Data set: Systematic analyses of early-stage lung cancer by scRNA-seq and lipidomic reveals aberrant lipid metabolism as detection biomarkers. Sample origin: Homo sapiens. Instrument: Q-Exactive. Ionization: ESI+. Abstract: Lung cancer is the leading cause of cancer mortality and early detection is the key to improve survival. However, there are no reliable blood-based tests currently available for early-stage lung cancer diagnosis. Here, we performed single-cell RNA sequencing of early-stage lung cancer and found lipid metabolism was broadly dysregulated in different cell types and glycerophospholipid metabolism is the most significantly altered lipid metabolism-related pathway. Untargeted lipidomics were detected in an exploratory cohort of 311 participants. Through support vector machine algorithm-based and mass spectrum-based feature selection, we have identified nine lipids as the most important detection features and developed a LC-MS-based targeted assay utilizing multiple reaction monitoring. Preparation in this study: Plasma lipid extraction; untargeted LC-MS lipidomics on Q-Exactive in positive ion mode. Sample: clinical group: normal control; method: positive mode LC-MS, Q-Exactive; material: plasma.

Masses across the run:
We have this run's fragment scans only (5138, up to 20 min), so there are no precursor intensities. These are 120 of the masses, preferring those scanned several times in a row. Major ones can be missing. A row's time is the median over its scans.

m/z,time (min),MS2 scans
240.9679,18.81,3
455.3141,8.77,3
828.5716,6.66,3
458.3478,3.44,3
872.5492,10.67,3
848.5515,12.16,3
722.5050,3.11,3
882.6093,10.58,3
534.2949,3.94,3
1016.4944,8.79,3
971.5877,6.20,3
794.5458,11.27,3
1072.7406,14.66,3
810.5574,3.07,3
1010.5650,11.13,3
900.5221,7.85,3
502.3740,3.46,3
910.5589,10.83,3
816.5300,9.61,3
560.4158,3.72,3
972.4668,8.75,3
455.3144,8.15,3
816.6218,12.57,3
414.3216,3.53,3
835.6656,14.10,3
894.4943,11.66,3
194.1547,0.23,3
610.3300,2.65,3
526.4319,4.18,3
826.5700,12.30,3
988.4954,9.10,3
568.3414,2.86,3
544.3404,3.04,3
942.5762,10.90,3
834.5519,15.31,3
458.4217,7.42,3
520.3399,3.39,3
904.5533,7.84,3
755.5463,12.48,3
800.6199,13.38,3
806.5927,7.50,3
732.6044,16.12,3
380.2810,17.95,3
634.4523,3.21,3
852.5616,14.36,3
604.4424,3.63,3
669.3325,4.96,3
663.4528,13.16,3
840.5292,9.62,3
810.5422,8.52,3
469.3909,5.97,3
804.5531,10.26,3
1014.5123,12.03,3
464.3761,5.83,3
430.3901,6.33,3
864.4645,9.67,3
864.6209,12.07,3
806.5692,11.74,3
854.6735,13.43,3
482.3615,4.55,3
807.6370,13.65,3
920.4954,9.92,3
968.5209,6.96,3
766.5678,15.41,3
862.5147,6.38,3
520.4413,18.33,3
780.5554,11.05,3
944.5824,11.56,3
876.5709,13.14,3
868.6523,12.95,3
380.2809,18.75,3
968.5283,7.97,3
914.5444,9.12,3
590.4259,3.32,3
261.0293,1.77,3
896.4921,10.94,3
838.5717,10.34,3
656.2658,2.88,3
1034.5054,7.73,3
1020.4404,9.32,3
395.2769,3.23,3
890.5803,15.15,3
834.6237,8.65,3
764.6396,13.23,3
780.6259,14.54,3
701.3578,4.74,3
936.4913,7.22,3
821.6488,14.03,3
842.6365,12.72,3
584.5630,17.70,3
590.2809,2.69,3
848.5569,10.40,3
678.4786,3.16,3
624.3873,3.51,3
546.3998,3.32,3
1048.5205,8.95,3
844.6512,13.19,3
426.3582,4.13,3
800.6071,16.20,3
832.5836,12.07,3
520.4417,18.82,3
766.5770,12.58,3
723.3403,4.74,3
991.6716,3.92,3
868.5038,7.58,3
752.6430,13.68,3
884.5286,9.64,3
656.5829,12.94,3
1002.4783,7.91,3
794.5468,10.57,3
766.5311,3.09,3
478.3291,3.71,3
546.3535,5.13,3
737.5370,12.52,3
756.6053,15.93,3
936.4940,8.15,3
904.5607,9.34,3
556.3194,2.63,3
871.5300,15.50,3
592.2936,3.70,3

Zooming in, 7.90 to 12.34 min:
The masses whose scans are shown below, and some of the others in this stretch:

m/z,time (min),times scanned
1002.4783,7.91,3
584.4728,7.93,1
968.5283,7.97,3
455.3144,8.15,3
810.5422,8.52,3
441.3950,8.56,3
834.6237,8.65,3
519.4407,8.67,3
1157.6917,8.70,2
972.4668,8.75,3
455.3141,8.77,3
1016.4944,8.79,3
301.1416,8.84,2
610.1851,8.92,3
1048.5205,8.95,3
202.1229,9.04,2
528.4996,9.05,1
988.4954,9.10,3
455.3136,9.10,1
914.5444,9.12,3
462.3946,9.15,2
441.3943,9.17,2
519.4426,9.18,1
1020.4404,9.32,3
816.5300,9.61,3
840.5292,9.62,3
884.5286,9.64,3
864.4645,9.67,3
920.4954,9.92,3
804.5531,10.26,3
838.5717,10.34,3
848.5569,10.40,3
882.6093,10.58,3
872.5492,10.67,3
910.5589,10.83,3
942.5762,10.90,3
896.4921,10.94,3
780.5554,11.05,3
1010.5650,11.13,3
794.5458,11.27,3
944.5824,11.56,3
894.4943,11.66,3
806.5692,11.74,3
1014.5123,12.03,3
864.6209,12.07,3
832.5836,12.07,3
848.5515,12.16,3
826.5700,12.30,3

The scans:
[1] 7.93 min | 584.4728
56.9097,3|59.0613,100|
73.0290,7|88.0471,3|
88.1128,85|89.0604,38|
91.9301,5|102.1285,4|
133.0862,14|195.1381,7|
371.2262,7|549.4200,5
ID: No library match. Formula: undetermined. Fragments with one fitting formula: 89.0604 C4H9O2+, 88.1128 C5H14N+, 73.0290 C3H5O2+, 59.0613 C2H7N2+. Commonly read as 89.0604 (polyethylene glycol unit), though other structures fit.

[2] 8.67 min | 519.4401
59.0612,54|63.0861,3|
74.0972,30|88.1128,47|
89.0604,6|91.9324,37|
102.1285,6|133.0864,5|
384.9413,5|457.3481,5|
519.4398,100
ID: Ion formula C31H60NaO4+; adduct and structure open. Another ion of the same compound would help confirm this. Much of the strong signal is not assigned to this ion.

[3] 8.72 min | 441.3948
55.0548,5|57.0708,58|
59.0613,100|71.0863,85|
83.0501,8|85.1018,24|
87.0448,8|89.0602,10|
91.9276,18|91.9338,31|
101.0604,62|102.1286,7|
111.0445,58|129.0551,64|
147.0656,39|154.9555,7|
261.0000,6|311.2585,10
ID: Ion C27H53O4+, likely [M+H]+ of C27H52O4; structure open. Likely class: Fatty Acyls.
Possible structures for C27H52O4 [M+H]+ (probability):
0.14 CCCCCCCCCCCCCOC(=O)CCCCC(=O)OCCCCCCCC (in silico)
0.86 not listed
Peak assignments:
55.0548 = C4H7+
57.0708 = C4H9+
71.0863 = C5H11+
83.0501 = C5H7O+
85.1018 = C6H13+
87.0448 = C4H7O2+
101.0604 = C5H9O2+
111.0445 = C6H7O2+
129.0551 = C6H9O3+
147.0656 = C6H11O4+
311.2585 = C19H35O3+

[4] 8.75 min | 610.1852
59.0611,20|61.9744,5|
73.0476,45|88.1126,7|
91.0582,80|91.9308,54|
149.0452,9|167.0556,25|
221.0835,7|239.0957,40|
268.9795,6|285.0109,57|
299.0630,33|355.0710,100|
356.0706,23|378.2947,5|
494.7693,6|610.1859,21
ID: Likely siloxane background ion.

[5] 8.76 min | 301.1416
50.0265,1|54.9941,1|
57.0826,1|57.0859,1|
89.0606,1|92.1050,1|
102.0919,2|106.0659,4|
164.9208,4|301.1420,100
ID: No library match. Formula: undetermined. Fragments with one fitting formula: 106.0659 C7H8N+, 89.0606 C4H9O2+. Commonly read as 89.0606 (polyethylene glycol unit), though other structures fit.

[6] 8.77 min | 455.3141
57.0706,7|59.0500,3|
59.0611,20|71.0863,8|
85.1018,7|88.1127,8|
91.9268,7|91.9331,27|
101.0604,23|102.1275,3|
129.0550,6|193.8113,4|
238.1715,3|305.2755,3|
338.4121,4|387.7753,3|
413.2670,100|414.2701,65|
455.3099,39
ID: Best ion formula, uncertain: C27H44NaO4+.
Possible structures for C27H44O4 [M+Na]+ (probability):
0.29 1-O-hexadecyl 2-O-propan-2-yl benzene-1,2-dicarboxylate, CCCCCCCCCCCCCCCCOC(=O)c1ccccc1C(=O)OC(C)C
0.71 not listed
Peak assignments:
57.0706 = C4H9+
71.0863 = C5H11+
85.1018 = C6H13+
101.0604 = C5H9O2+
129.0550 = C6H9O3+
413.2670 = C24H38NaO4+

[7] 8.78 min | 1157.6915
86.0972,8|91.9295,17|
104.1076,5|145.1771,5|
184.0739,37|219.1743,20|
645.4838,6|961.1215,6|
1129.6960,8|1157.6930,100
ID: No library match. Formula: undetermined. Precursor loses CO to 1129.6960. Fragments with one fitting formula: 104.1076 C5H14NO+, 86.0972 C5H12N+.

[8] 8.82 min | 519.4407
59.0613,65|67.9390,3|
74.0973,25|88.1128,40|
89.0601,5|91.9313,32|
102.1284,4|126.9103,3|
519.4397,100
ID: Ion formula C31H60NaO4+; adduct and structure open. Another ion of the same compound would help confirm this. Much of the strong signal is not assigned to this ion.

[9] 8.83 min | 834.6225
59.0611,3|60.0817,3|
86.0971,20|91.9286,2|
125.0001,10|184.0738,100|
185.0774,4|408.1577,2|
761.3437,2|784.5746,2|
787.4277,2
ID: Tentatively the lipid PC 37:1;O2 (C45H88NO10P, [M+H]+).
Peak assignments:
86.0971 = C5H12N+
125.0001 = C2H6O4P+
184.0738 = C5H15NO4P+

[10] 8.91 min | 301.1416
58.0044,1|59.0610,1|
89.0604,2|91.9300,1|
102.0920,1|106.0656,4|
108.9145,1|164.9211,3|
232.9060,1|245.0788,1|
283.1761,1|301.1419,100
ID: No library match. Formula: undetermined. Precursor loses C4H8 to 245.0788. Fragments with one fitting formula: 106.0656 C7H8N+, 89.0604 C4H9O2+, 59.0610 C2H7N2+. Commonly read as 89.0604 (polyethylene glycol unit), though other structures fit.

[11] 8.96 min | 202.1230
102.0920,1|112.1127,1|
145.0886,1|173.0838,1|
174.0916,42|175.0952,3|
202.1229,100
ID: [M+H]+ of C13H15NO; best candidate, uncertain: 6-ethoxy-2,4-dimethylquinoline, CCOc1ccc2nc(C)cc(C)c2c1.
Possible structures for C13H15NO [M+H]+ (probability):
0.67 6-ethoxy-2,4-dimethylquinoline, CCOc1ccc2nc(C)cc(C)c2c1
0.33 not listed
Peak assignments:
174.0916 = C11H12NO+
202.1229 = C13H16NO+ precursor

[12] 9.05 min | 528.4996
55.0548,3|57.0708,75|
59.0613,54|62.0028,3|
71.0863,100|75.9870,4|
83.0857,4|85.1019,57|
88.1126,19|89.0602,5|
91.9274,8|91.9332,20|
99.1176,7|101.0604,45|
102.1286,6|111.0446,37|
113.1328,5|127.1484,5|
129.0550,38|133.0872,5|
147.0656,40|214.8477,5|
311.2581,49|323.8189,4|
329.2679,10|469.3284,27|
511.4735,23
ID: Ion C32H66NO4+, likely [M+NH4]+ of C32H62O4; structure open.
Possible structures for C32H62O4 [M+NH4]+ (probability):
0.16 bis(11-methyldodecyl) hexanedioate, CC(C)CCCCCCCCCCOC(=O)CCCCC(=O)OCCCCCCCCCCC(C)C
0.12 ditridecyl hexanedioate, CCCCCCCCCCCCCOC(=O)CCCCC(=O)OCCCCCCCCCCCCC
0.72 not listed
Peak assignments:
57.0708 = C4H9+
71.0863 = C5H11+
83.0857 = C6H11+
85.1019 = C6H13+
99.1176 = C7H15+
101.0604 = C5H9O2+
111.0446 = C6H7O2+
113.1328 = C8H17+
127.1484 = C9H19+
129.0550 = C6H9O3+
147.0656 = C6H11O4+
329.2679 = C19H37O4+
511.4735 = C32H63O4+

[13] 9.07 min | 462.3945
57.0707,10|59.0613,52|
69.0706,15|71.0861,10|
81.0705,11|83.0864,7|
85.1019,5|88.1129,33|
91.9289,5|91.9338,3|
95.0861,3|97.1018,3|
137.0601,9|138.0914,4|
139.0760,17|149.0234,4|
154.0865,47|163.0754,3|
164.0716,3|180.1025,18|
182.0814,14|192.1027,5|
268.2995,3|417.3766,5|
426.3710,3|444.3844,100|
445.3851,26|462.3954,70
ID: Best ion formula, uncertain: C29H52NO3+. This scan alone may not settle the call.
Peak assignments:
57.0707 = C4H9+
69.0706 = C5H9+
71.0861 = C5H11+
81.0705 = C6H9+
83.0864 = C6H11+
85.1019 = C6H13+
88.1129 = C5H14N+
137.0601 = C8H9O2+
139.0760 = C8H11O2+
154.0865 = C8H12NO2+
180.1025 = C10H14NO2+
182.0814 = C9H12NO3+
192.1027 = C11H14NO2+
417.3766 = C28H49O2+
444.3844 = C29H50NO2+
462.3954 = C29H52NO3+ precursor

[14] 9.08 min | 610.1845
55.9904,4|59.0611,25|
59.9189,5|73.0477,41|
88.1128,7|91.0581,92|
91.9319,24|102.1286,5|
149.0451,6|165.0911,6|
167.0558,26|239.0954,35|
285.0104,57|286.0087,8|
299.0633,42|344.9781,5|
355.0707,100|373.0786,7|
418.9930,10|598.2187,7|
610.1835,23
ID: Likely siloxane background ion.

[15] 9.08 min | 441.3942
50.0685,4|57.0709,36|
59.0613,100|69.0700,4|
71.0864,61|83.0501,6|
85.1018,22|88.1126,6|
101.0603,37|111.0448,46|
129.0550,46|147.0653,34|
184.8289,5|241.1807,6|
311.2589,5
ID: Ion C27H53O4+, likely [M+H]+ of C27H52O4; structure open. Likely class: Fatty Acyls.
Possible structures for C27H52O4 [M+H]+ (probability):
0.14 CCCCCCCCCCCCCOC(=O)CCCCC(=O)OCCCCCCCC (in silico)
0.86 not listed
Peak assignments:
57.0709 = C4H9+
71.0864 = C5H11+
83.0501 = C5H7O+
85.1018 = C6H13+
101.0603 = C5H9O2+
111.0448 = C6H7O2+
129.0550 = C6H9O3+
147.0653 = C6H11O4+
241.1807 = C14H25O3+
311.2589 = C19H35O3+

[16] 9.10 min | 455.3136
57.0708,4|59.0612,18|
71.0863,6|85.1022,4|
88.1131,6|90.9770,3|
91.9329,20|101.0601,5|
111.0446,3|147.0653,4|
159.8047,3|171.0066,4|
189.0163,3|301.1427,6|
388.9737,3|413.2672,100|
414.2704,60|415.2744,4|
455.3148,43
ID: Best ion formula, uncertain: C27H44NaO4+.
Possible structures for C27H44O4 [M+Na]+ (probability):
0.29 1-O-hexadecyl 2-O-propan-2-yl benzene-1,2-dicarboxylate, CCCCCCCCCCCCCCCCOC(=O)c1ccccc1C(=O)OC(C)C
0.71 not listed
Peak assignments:
57.0708 = C4H9+
71.0863 = C5H11+
101.0601 = C5H9O2+
147.0653 = C6H11O4+
301.1427 = C16H22NaO4+
413.2672 = C24H38NaO4+
455.3148 = C27H44NaO4+ precursor

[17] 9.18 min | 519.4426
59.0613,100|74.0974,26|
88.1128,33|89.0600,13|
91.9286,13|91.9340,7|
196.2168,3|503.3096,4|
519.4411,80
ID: Ion formula C31H60NaO4+; adduct and structure open. Another ion of the same compound would help confirm this. Much of the strong signal is not assigned to this ion.

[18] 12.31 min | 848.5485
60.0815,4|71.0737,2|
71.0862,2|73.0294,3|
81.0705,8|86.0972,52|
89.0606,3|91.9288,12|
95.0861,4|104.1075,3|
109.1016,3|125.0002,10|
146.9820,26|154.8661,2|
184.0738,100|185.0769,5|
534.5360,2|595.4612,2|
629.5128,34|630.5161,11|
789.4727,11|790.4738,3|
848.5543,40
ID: Best ion formula, uncertain: C45H80NNaO10P+. Another ion of the same compound would help confirm this.
Peak assignments:
60.0815 = C3H10N+
81.0705 = C6H9+
86.0972 = C5H12N+
95.0861 = C7H11+
146.9820 = C2H5NaO4P+
789.4727 = C42H71NaO10P+
848.5543 = C45H80NNaO10P+ precursor

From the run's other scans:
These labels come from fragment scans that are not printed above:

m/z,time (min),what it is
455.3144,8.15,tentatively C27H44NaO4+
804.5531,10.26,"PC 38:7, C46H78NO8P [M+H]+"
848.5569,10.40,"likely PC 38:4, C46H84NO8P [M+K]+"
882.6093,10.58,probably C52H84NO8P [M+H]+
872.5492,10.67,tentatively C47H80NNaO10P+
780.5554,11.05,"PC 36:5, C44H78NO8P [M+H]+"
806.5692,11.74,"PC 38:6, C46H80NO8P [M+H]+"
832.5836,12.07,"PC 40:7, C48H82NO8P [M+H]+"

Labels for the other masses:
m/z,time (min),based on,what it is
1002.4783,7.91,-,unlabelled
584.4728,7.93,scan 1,unlabelled
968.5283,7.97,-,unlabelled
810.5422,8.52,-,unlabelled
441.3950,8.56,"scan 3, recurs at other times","probably C27H52O4 [M+H]+ (perhaps background, or a peak's tail)"
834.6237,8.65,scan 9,"tentatively PC 37:1;O2, C45H88NO10P [M+H]+"
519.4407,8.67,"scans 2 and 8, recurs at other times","probably C31H60NaO4+ (the spectrum may be mixed) (perhaps background, or a peak's tail)"
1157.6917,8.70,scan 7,unlabelled
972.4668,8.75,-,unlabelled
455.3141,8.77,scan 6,tentatively C27H44NaO4+
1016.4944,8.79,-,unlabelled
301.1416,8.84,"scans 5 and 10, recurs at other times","unlabelled (perhaps background, or a peak's tail)"
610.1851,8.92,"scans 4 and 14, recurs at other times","probably a siloxane background ion (perhaps background, or a peak's tail)"
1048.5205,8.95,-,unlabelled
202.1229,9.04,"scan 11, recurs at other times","tentatively 6-ethoxy-2,4-dimethylquinoline, C13H15NO [M+H]+ (perhaps background, or a peak's tail)"
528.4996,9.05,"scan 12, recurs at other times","probably C32H62O4 [M+NH4]+ (perhaps background, or a peak's tail)"
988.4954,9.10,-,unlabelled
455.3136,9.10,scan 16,tentatively C27H44NaO4+
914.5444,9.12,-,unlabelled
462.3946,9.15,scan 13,tentatively C29H52NO3+
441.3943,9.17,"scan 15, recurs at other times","probably C27H52O4 [M+H]+ (perhaps background, or a peak's tail)"
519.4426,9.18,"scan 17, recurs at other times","probably C31H60NaO4+ (the spectrum may be mixed) (perhaps background, or a peak's tail)"
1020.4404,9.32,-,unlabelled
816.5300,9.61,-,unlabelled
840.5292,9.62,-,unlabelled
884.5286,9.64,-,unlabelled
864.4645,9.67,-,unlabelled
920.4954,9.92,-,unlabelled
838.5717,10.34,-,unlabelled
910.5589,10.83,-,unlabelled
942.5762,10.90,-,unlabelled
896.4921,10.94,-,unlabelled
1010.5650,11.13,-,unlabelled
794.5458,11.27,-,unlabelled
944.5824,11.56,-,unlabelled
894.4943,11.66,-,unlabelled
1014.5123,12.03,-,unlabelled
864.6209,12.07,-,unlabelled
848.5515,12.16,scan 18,tentatively C45H80NNaO10P+
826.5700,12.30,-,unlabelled